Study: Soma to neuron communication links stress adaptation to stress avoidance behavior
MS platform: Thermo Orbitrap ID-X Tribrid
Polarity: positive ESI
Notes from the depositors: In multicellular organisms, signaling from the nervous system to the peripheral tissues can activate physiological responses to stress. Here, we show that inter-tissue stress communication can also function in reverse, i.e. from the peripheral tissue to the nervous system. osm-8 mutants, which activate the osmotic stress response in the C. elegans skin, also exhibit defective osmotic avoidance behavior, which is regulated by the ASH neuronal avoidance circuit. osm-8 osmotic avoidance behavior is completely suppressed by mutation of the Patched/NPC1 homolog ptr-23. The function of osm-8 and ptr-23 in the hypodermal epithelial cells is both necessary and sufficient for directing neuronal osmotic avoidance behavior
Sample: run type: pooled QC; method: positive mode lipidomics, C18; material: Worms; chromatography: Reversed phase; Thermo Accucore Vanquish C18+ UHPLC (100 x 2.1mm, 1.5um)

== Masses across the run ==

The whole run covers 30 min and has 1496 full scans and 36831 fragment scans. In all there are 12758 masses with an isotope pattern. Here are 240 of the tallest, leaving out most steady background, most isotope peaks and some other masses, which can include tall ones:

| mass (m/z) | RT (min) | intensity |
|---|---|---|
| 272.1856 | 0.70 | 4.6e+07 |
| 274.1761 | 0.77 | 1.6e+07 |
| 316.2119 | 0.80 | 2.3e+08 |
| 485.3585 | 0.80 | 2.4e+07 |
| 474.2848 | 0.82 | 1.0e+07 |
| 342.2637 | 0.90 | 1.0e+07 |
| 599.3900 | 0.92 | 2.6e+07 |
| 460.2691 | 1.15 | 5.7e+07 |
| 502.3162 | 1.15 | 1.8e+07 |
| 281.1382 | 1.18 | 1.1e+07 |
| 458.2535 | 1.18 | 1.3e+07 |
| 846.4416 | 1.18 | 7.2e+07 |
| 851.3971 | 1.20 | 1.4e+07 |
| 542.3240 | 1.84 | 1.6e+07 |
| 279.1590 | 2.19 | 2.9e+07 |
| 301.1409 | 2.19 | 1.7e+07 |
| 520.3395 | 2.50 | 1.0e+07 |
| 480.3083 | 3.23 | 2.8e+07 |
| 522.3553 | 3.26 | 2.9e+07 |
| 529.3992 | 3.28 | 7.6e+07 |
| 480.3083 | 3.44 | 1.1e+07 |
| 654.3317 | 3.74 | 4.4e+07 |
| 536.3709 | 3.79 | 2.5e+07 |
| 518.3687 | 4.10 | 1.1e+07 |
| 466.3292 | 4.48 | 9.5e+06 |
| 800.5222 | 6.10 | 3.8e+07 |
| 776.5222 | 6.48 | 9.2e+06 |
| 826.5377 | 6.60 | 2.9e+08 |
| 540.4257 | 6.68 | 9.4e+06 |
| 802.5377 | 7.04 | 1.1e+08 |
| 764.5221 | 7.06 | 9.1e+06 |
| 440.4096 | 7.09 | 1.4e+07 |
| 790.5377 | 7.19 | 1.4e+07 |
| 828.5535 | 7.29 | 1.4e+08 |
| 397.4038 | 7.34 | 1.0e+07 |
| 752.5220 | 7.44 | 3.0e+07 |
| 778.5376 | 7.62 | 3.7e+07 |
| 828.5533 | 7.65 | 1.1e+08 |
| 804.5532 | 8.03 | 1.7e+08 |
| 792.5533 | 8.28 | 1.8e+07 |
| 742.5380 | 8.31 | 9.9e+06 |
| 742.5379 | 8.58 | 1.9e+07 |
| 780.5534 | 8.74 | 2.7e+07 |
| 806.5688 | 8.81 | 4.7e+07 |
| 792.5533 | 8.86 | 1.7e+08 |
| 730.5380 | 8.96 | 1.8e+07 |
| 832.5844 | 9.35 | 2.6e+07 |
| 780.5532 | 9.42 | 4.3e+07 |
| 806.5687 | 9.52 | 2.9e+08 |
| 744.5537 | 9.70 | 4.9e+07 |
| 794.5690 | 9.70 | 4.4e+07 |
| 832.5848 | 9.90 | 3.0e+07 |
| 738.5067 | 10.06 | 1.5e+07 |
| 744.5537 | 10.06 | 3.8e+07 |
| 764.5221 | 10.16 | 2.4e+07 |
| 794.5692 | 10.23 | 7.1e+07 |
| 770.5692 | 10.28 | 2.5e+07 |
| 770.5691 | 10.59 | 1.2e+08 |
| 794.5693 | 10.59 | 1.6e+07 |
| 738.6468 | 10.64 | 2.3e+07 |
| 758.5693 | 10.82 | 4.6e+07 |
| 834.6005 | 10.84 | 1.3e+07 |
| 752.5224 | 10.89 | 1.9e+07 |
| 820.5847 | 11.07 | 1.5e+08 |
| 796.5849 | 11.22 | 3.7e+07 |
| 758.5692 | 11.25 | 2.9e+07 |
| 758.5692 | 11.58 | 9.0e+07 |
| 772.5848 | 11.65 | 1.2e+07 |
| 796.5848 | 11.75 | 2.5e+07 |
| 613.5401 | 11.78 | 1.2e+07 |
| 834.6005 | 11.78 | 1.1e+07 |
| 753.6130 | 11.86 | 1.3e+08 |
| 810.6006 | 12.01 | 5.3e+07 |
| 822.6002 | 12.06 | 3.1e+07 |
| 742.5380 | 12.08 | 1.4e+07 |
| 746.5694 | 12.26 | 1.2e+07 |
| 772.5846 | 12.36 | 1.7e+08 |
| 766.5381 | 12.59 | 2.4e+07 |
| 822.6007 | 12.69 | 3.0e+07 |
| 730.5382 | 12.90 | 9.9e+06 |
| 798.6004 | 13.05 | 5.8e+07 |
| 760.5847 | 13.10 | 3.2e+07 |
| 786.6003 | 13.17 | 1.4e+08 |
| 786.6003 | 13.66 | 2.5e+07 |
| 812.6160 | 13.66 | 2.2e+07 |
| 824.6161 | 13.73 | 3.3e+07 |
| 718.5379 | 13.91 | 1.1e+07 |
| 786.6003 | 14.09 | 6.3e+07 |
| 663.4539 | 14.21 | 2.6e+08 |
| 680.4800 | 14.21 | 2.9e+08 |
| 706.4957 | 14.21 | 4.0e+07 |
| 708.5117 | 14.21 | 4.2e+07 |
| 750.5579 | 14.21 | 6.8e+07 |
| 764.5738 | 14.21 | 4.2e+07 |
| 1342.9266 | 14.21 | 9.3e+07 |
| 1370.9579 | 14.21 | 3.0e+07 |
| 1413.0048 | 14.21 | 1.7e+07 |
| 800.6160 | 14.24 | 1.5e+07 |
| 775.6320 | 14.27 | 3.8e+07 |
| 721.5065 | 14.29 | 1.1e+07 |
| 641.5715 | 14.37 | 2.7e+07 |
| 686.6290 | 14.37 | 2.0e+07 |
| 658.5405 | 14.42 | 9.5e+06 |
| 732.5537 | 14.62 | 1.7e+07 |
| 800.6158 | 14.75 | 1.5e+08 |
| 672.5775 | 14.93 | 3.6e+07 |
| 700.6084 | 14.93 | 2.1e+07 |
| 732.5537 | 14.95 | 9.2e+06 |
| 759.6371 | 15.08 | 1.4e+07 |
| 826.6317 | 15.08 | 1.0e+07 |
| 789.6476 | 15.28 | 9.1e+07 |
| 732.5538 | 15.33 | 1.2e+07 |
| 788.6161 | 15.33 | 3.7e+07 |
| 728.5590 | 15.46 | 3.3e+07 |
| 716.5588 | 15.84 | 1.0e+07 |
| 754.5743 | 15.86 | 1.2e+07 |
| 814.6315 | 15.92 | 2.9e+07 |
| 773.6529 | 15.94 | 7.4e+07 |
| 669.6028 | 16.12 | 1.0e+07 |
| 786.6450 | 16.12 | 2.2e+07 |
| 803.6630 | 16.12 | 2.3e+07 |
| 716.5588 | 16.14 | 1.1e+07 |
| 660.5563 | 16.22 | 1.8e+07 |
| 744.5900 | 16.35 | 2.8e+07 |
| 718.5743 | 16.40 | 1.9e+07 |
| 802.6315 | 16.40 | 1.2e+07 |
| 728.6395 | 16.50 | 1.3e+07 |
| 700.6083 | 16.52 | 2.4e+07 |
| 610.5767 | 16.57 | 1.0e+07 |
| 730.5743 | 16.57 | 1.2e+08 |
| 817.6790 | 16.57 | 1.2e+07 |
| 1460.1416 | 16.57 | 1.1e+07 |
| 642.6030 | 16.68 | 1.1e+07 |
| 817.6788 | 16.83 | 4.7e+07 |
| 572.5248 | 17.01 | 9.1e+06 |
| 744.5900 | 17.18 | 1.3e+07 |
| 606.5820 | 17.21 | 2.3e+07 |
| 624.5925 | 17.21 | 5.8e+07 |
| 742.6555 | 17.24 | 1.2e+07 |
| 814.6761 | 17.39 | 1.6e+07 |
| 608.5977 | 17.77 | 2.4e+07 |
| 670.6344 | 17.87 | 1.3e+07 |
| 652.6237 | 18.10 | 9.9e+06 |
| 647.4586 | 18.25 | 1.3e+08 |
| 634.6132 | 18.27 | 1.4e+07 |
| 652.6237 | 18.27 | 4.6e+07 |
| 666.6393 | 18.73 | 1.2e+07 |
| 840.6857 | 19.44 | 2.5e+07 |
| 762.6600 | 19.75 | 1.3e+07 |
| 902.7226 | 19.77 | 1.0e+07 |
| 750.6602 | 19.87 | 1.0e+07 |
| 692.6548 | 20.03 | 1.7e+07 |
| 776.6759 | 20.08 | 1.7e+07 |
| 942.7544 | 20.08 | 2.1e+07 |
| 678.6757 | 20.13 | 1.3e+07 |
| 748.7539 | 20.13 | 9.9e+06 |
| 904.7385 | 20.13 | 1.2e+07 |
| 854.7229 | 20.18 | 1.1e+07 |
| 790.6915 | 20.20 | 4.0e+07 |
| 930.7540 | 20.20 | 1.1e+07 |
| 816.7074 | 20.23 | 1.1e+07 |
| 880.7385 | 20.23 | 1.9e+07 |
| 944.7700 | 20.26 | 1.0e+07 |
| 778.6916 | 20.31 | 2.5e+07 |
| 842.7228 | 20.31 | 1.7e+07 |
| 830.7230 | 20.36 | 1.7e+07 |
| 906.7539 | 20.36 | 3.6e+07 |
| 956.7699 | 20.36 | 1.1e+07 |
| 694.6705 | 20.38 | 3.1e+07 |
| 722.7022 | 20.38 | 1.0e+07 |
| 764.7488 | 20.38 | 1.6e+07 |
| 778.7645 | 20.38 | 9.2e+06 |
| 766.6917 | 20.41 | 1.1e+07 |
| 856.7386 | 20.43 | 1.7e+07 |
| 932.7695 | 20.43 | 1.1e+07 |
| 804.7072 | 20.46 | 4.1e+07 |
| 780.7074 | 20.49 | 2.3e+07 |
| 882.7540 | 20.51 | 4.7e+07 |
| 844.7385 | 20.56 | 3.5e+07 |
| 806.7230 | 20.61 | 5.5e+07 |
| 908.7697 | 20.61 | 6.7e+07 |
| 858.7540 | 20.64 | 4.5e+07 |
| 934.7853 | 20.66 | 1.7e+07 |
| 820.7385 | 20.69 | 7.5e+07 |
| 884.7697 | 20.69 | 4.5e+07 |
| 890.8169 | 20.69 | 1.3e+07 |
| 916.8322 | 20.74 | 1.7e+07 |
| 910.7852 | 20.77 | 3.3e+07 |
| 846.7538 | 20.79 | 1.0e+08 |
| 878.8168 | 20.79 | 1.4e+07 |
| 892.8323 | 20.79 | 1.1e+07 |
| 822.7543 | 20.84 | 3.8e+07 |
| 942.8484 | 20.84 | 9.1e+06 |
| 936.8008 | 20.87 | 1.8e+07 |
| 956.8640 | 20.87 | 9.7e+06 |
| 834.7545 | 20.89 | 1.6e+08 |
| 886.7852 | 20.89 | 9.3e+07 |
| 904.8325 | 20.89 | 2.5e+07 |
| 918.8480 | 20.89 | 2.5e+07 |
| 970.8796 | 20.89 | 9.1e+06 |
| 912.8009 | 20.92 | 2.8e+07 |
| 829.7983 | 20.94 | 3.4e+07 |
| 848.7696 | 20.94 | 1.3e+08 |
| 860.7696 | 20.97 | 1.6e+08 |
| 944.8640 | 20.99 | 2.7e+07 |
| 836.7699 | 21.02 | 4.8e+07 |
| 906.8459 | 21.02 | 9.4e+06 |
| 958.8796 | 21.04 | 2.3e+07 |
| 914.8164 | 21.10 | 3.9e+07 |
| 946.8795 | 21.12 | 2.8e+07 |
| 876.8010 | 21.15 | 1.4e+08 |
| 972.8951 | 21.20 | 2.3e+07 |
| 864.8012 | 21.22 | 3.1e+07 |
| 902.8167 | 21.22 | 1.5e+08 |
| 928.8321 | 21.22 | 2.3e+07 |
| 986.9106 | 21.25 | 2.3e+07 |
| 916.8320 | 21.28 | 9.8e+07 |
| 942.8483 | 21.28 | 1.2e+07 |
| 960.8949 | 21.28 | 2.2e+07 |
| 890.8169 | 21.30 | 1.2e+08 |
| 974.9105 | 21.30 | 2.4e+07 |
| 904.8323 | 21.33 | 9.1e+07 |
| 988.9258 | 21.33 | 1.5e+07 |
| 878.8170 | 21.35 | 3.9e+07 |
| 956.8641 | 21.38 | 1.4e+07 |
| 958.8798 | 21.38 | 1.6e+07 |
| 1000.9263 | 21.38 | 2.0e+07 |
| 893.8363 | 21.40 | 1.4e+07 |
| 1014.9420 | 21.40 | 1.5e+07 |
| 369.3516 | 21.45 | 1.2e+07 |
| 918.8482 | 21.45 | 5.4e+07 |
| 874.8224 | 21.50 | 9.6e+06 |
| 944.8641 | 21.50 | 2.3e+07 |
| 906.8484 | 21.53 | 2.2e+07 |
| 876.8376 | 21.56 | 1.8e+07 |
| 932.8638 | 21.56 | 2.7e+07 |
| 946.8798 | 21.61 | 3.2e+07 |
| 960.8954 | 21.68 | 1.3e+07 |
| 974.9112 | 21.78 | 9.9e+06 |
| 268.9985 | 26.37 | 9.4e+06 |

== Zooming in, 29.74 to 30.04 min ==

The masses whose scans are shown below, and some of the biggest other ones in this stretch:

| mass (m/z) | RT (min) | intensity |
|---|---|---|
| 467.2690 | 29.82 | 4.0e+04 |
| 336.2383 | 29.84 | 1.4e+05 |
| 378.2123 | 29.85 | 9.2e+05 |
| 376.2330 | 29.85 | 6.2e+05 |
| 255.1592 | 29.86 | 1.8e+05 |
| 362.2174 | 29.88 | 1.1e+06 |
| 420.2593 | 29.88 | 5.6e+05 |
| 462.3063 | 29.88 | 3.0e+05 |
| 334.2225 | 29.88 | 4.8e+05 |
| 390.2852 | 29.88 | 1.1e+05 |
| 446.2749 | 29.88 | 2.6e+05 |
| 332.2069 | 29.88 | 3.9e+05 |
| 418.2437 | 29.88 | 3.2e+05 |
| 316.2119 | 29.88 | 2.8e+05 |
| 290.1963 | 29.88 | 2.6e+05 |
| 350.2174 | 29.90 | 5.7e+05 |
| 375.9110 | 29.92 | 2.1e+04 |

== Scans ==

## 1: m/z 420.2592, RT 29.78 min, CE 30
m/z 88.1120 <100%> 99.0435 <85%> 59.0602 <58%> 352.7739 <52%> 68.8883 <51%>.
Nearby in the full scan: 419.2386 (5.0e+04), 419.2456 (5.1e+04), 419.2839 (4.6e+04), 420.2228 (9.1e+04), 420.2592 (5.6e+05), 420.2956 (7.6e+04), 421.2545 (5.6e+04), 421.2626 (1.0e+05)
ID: Ion formula C20H38NO8+; adduct and structure open. A better scan would help confirm this. (p = 0.92).
Peak assignments: 99.0435 C5H7O2+; 88.1120 C5H14N+

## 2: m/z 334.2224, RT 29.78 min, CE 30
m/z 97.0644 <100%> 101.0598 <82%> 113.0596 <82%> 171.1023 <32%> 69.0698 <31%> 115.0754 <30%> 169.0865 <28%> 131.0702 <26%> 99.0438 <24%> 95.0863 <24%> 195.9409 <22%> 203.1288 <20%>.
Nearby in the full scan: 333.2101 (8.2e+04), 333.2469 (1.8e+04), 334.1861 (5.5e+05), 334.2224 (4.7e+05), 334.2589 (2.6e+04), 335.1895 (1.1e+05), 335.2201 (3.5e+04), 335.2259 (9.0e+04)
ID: Likely formula C16H28O6 ([M+NH4]+, ion C16H32NO6+). (p = 0.73) The spectrum may be mixed.
Peak assignments: 169.0865 C9H13O3+; 131.0702 C6H11O3+; 115.0754 C6H11O2+; 113.0596 C6H9O2+; 101.0598 C5H9O2+; 99.0438 C5H7O2+; 97.0644 C6H9O+; 95.0863 C7H11+; 69.0698 C5H9+

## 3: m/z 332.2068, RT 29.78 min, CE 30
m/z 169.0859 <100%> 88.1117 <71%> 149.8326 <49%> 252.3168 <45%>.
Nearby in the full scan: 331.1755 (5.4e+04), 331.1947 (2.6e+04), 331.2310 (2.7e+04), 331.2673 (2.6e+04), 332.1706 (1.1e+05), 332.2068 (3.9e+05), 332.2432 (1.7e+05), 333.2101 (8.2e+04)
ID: Ion formula C16H30NO6+; adduct and structure open. A better scan would help confirm this. (p = 0.92).
Peak assignments: 169.0859 C9H13O3+; 88.1117 C5H14N+

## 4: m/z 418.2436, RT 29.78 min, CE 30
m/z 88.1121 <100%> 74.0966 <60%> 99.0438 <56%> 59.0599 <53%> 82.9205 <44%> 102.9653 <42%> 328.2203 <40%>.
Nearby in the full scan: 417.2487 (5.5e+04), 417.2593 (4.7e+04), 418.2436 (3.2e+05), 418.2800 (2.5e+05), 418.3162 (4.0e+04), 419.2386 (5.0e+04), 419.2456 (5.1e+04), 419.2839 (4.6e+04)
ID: Tentative composition C20H36NO8+. A better scan would help confirm this. (p = 0.83) The spectrum may be mixed.
Peak assignments: 99.0438 C5H7O2+; 88.1121 C5H14N+; 74.0966 C4H12N+

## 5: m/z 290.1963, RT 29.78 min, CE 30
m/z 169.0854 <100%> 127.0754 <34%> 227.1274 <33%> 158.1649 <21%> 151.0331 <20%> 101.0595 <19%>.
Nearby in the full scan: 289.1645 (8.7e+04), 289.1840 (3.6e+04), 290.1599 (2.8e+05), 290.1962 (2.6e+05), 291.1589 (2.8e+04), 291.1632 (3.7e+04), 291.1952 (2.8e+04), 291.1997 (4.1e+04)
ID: Likely formula C14H24O5 ([M+NH4]+, ion C14H28NO5+). Some main peaks are unassigned, so the spectrum may be mixed. The spectrum may be mixed.

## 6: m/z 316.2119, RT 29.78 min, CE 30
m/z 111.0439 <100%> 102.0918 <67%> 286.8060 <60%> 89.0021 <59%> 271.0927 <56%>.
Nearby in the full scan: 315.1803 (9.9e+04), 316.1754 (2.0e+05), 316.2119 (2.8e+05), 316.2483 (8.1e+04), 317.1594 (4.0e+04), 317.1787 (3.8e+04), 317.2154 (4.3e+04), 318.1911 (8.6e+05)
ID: Tentative composition C16H30NO5+. (p = 0.85).
Peak assignments: 111.0439 C6H7O2+; 102.0918 C5H12NO+

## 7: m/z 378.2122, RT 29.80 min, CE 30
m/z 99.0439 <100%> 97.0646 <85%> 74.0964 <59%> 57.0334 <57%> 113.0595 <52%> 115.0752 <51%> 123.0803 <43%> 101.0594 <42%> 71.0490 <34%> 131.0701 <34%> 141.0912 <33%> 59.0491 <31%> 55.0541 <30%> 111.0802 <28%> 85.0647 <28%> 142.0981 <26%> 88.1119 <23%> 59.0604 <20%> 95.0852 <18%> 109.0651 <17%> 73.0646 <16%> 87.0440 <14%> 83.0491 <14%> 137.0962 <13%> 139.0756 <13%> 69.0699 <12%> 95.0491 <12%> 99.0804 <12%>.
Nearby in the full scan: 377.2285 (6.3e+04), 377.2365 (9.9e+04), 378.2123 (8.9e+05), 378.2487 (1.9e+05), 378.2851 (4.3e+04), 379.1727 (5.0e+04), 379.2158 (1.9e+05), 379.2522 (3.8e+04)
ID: Ion formula C17H32NO8+; adduct and structure open. (p = 0.91).
Peak assignments: 141.0912 C8H13O2+; 139.0756 C8H11O2+; 137.0962 C9H13O+; 131.0701 C6H11O3+; 123.0803 C8H11O+; 115.0752 C6H11O2+; 113.0595 C6H9O2+; 111.0802 C7H11O+; 109.0651 C7H9O+; 101.0594 C5H9O2+; 99.0804 C6H11O+; 99.0439 C5H7O2+; 97.0646 C6H9O+; 95.0852 C7H11+; 95.0491 C6H7O+; 87.0440 C4H7O2+; 85.0647 C5H9O+; 83.0491 C5H7O+; 73.0646 C4H9O+; 71.0490 C4H7O+; 69.0699 C5H9+; 59.0491 C3H7O+; 57.0334 C3H5O+; 55.0541 C4H7+

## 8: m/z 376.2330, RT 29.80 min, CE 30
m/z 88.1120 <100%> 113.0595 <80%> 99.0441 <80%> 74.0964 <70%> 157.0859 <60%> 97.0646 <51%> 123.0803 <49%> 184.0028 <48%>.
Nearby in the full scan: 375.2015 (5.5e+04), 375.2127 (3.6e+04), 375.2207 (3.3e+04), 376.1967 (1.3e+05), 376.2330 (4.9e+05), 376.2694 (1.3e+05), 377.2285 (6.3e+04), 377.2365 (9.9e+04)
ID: Tentative composition C18H34NO7+. (p = 0.67).
Peak assignments: 157.0859 C8H13O3+; 123.0803 C8H11O+; 113.0595 C6H9O2+; 99.0441 C5H7O2+; 97.0646 C6H9O+; 88.1120 C5H14N+; 74.0964 C4H12N+

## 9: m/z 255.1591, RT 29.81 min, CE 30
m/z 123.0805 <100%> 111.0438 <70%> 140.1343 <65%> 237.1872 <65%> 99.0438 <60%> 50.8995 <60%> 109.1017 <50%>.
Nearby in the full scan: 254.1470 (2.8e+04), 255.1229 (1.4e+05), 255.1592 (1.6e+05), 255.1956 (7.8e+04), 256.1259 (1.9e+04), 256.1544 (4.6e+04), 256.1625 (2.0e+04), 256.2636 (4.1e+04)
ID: Tentative composition C14H23O4+. (p = 0.59) The spectrum may be mixed.
Peak assignments: 123.0805 C8H11O+; 111.0438 C6H7O2+; 109.1017 C8H13+; 99.0438 C5H7O2+

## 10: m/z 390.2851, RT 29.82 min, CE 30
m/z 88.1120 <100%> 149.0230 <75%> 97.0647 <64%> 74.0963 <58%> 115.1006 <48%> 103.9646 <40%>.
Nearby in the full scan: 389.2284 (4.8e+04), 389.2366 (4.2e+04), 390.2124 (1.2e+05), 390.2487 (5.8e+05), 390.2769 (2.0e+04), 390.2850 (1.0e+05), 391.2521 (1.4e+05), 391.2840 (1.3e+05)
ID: Tentative composition C20H40NO6+. A better scan would help confirm this. (p = 0.83) The spectrum may be mixed.
Peak assignments: 149.0230 C8H5O3+; 97.0647 C6H9O+; 88.1120 C5H14N+; 74.0963 C4H12N+

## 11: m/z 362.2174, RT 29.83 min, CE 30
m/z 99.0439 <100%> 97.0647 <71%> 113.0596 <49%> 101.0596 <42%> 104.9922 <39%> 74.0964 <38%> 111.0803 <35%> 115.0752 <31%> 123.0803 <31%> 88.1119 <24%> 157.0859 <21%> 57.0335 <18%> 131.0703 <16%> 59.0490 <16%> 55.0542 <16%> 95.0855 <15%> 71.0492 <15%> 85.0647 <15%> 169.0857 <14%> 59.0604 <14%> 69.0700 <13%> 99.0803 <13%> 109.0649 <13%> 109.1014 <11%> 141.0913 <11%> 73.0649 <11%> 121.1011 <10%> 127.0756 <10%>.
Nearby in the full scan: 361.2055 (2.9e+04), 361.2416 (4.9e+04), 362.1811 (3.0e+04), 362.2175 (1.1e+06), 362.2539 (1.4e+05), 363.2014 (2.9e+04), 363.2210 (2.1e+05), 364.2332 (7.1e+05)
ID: Tentative composition C17H32NO7+. (p = 0.54).
Chance of each structure for C17H28O7 [M+NH4]+: 0.13 Monic acid A, CC(=CC(=O)O)CC1OCC(CC2OC2C(C)C(C)O)C(O)C1O; 0.06 CC(=CC(=O)O)C(O)C1OCC(CC=CC(C)C(C)O)C(O)C1O; 0.81 not listed
Peak assignments: 169.0857 C9H13O3+; 157.0859 C8H13O3+; 141.0913 C8H13O2+; 131.0703 C6H11O3+; 127.0756 C7H11O2+; 123.0803 C8H11O+; 121.1011 C9H13+; 115.0752 C6H11O2+; 113.0596 C6H9O2+; 111.0803 C7H11O+; 109.1014 C8H13+; 109.0649 C7H9O+; 101.0596 C5H9O2+; 99.0803 C6H11O+; 99.0439 C5H7O2+; 97.0647 C6H9O+; 95.0855 C7H11+; 88.1119 C5H14N+; 85.0647 C5H9O+; 74.0964 C4H12N+; 73.0649 C4H9O+; 71.0492 C4H7O+; 69.0700 C5H9+; 59.0490 C3H7O+; 57.0335 C3H5O+; 55.0542 C4H7+

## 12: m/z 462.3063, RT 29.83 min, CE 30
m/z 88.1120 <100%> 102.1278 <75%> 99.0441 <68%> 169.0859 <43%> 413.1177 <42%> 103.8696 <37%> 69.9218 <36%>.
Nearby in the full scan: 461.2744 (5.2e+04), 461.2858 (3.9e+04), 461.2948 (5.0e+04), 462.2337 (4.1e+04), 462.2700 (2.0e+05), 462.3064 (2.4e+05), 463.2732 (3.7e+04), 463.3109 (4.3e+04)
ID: Tentative composition C23H44NO8+. This ion alone may not settle the call. (p = 0.73) The spectrum may be mixed.
Peak assignments: 169.0859 C9H13O3+; 102.1278 C6H16N+; 99.0441 C5H7O2+; 88.1120 C5H14N+

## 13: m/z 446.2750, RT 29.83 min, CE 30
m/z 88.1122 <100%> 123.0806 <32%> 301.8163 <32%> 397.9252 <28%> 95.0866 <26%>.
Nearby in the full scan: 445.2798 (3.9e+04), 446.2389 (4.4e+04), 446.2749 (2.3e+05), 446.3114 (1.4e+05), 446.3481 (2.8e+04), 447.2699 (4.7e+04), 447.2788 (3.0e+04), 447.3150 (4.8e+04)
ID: Tentative composition C22H40NO8+. A better scan would help confirm this. (p = 0.88).
Peak assignments: 123.0806 C8H11O+; 88.1122 C5H14N+

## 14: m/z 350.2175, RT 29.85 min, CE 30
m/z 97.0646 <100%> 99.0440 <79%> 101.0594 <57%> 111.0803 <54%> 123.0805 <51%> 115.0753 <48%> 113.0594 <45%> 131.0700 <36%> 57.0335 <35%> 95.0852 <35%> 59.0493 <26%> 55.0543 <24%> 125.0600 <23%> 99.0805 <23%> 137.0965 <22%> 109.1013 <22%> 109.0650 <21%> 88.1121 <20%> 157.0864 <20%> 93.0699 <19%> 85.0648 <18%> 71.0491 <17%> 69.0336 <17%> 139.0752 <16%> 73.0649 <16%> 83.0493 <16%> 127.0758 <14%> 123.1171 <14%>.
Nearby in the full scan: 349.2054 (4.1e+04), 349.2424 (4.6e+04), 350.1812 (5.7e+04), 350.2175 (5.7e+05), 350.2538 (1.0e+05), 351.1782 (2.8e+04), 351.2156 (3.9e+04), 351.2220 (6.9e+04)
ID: Likely formula C16H28O7 ([M+NH4]+, ion C16H32NO7+). (p = 0.95).
Peak assignments: 157.0864 C8H13O3+; 139.0752 C8H11O2+; 137.0965 C9H13O+; 131.0700 C6H11O3+; 127.0758 C7H11O2+; 125.0600 C7H9O2+; 123.1171 C9H15+; 123.0805 C8H11O+; 115.0753 C6H11O2+; 113.0594 C6H9O2+; 111.0803 C7H11O+; 109.1013 C8H13+; 109.0650 C7H9O+; 101.0594 C5H9O2+; 99.0805 C6H11O+; 99.0440 C5H7O2+; 97.0646 C6H9O+; 95.0852 C7H11+; 93.0699 C7H9+; 85.0648 C5H9O+; 83.0493 C5H7O+; 73.0649 C4H9O+; 71.0491 C4H7O+; 69.0336 C4H5O+; 59.0493 C3H7O+; 57.0335 C3H5O+; 55.0543 C4H7+

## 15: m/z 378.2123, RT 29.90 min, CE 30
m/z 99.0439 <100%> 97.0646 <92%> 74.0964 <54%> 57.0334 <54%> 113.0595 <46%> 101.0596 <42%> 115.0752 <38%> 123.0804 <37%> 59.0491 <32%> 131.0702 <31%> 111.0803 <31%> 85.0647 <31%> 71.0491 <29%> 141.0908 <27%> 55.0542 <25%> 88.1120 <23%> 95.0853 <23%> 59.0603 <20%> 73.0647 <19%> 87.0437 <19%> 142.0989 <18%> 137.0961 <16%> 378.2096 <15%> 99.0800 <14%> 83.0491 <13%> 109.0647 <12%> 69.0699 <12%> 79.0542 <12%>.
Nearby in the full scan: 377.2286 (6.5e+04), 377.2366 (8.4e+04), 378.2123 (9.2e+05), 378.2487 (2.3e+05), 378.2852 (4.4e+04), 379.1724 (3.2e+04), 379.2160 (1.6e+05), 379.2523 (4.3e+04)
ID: Ion formula C17H32NO8+; adduct and structure open. (p = 0.91).
Peak assignments: 378.2096 precursor; 141.0908 C8H13O2+; 137.0961 C9H13O+; 131.0702 C6H11O3+; 123.0804 C8H11O+; 115.0752 C6H11O2+; 113.0595 C6H9O2+; 111.0803 C7H11O+; 109.0647 C7H9O+; 101.0596 C5H9O2+; 99.0800 C6H11O+; 99.0439 C5H7O2+; 97.0646 C6H9O+; 95.0853 C7H11+; 87.0437 C4H7O2+; 85.0647 C5H9O+; 83.0491 C5H7O+; 79.0542 C6H7+; 73.0647 C4H9O+; 71.0491 C4H7O+; 69.0699 C5H9+; 59.0491 C3H7O+; 57.0334 C3H5O+; 55.0542 C4H7+

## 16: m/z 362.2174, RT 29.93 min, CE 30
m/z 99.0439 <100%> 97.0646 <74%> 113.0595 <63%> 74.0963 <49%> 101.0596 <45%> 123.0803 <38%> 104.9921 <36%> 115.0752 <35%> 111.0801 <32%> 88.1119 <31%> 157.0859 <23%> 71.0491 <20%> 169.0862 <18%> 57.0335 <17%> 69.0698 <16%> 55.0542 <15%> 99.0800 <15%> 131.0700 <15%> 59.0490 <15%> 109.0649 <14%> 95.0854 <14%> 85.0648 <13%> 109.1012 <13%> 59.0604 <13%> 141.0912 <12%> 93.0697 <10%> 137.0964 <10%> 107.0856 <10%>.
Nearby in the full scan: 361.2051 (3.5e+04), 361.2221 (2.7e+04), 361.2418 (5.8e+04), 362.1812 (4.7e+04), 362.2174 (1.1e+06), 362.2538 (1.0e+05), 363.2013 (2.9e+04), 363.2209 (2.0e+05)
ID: Ion formula C17H32NO7+; adduct and structure open. (p = 0.98).
Peak assignments: 169.0862 C9H13O3+; 157.0859 C8H13O3+; 141.0912 C8H13O2+; 137.0964 C9H13O+; 131.0700 C6H11O3+; 123.0803 C8H11O+; 115.0752 C6H11O2+; 113.0595 C6H9O2+; 111.0801 C7H11O+; 109.1012 C8H13+; 109.0649 C7H9O+; 107.0856 C8H11+; 101.0596 C5H9O2+; 99.0800 C6H11O+; 99.0439 C5H7O2+; 97.0646 C6H9O+; 95.0854 C7H11+; 93.0697 C7H9+; 85.0648 C5H9O+; 71.0491 C4H7O+; 69.0698 C5H9+; 59.0490 C3H7O+; 57.0335 C3H5O+; 55.0542 C4H7+

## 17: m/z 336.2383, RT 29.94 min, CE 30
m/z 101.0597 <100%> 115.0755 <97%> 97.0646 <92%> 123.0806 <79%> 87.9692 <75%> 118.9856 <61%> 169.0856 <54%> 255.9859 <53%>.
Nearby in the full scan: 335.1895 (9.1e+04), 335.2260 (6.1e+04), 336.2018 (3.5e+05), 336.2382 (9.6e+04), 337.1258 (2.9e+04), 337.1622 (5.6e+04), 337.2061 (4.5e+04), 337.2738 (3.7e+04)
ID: Ion formula C16H34NO6+; adduct and structure open. (p = 0.98).
Peak assignments: 169.0856 C9H13O3+; 123.0806 C8H11O+; 115.0755 C6H11O2+; 101.0597 C5H9O2+; 97.0646 C6H9O+

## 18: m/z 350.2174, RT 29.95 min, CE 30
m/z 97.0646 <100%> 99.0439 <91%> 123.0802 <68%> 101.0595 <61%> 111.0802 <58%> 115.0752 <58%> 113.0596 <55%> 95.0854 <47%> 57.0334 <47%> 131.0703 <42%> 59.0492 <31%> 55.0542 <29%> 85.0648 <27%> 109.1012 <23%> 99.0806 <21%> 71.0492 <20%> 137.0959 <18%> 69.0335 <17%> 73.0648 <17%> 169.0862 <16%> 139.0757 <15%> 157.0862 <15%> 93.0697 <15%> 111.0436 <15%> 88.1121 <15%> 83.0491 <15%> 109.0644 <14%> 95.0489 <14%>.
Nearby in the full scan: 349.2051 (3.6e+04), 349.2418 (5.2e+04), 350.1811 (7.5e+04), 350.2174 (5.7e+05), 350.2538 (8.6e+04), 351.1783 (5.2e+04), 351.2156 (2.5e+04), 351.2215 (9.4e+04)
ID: Ion formula C16H32NO7+; adduct and structure open. (p = 1.00).
Peak assignments: 169.0862 C9H13O3+; 157.0862 C8H13O3+; 139.0757 C8H11O2+; 137.0959 C9H13O+; 131.0703 C6H11O3+; 123.0802 C8H11O+; 115.0752 C6H11O2+; 113.0596 C6H9O2+; 111.0802 C7H11O+; 111.0436 C6H7O2+; 109.1012 C8H13+; 109.0644 C7H9O+; 101.0595 C5H9O2+; 99.0806 C6H11O+; 99.0439 C5H7O2+; 97.0646 C6H9O+; 95.0854 C7H11+; 95.0489 C6H7O+; 93.0697 C7H9+; 85.0648 C5H9O+; 83.0491 C5H7O+; 73.0648 C4H9O+; 71.0492 C4H7O+; 69.0335 C4H5O+; 59.0492 C3H7O+; 57.0334 C3H5O+; 55.0542 C4H7+

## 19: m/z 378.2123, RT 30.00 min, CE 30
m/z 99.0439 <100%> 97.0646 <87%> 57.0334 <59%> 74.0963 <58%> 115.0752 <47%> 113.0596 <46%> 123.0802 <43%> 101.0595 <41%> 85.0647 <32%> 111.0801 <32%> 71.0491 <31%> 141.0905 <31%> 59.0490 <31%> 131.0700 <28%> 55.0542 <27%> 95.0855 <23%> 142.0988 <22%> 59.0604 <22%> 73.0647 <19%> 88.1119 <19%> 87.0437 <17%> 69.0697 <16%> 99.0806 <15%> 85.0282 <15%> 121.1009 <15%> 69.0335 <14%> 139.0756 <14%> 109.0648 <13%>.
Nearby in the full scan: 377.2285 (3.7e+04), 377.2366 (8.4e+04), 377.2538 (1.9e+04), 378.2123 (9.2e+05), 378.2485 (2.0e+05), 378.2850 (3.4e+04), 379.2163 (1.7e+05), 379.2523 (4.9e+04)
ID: Ion formula C17H32NO8+; adduct and structure open. (p = 0.91).
Peak assignments: 141.0905 C8H13O2+; 139.0756 C8H11O2+; 131.0700 C6H11O3+; 123.0802 C8H11O+; 121.1009 C9H13+; 115.0752 C6H11O2+; 113.0596 C6H9O2+; 111.0801 C7H11O+; 109.0648 C7H9O+; 101.0595 C5H9O2+; 99.0806 C6H11O+; 99.0439 C5H7O2+; 97.0646 C6H9O+; 95.0855 C7H11+; 87.0437 C4H7O2+; 85.0647 C5H9O+; 85.0282 C4H5O2+; 73.0647 C4H9O+; 71.0491 C4H7O+; 69.0697 C5H9+; 69.0335 C4H5O+; 59.0490 C3H7O+; 57.0334 C3H5O+; 55.0542 C4H7+

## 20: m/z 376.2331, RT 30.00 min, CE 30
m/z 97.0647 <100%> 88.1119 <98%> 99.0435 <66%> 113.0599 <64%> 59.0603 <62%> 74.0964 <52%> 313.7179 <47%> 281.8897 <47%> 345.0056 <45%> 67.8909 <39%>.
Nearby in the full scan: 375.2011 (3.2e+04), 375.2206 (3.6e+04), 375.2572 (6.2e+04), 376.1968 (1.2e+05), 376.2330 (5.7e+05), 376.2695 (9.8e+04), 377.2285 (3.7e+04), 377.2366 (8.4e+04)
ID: Tentative composition C18H34NO7+. (p = 0.67).
Peak assignments: 113.0599 C6H9O2+; 99.0435 C5H7O2+; 97.0647 C6H9O+; 88.1119 C5H14N+; 74.0964 C4H12N+

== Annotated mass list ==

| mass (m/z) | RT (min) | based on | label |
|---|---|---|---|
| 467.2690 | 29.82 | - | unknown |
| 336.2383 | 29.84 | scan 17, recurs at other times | C16H34NO6+ (perhaps background, or a peak's tail) |
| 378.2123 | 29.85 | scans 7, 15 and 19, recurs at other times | C17H32NO8+ (perhaps background, or a peak's tail) |
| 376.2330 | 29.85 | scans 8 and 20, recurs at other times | tentatively C18H34NO7+ (perhaps background, or a peak's tail) |
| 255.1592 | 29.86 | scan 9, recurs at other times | tentatively C14H23O4+ (the spectrum may be mixed) (perhaps background, or a peak's tail) |
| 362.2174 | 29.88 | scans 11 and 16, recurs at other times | tentatively C17H32NO7+ (perhaps background, or a peak's tail) |
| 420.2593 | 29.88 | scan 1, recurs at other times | probably C20H38NO8+ (perhaps background, or a peak's tail) |
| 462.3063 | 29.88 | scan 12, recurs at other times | tentatively C23H44NO8+ (the spectrum may be mixed) (perhaps background, or a peak's tail) |
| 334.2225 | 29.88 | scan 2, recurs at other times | probably C16H28O6 [M+NH4]+ (the spectrum may be mixed) (perhaps background, or a peak's tail) |
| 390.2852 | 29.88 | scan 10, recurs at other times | tentatively C20H40NO6+ (the spectrum may be mixed) (perhaps background, or a peak's tail) |
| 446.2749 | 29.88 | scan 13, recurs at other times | tentatively C22H40NO8+ (perhaps background, or a peak's tail) |
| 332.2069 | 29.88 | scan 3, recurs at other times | probably C16H30NO6+ (perhaps background, or a peak's tail) |
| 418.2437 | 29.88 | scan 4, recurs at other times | tentatively C20H36NO8+ (the spectrum may be mixed) (perhaps background, or a peak's tail) |
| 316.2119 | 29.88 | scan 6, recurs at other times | tentatively C16H30NO5+ (perhaps background, or a peak's tail) |
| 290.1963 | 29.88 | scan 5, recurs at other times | probably C14H24O5 [M+NH4]+ (the spectrum may be mixed) (perhaps background, or a peak's tail) |
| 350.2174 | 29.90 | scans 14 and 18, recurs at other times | probably C16H28O7 [M+NH4]+ (perhaps background, or a peak's tail) |
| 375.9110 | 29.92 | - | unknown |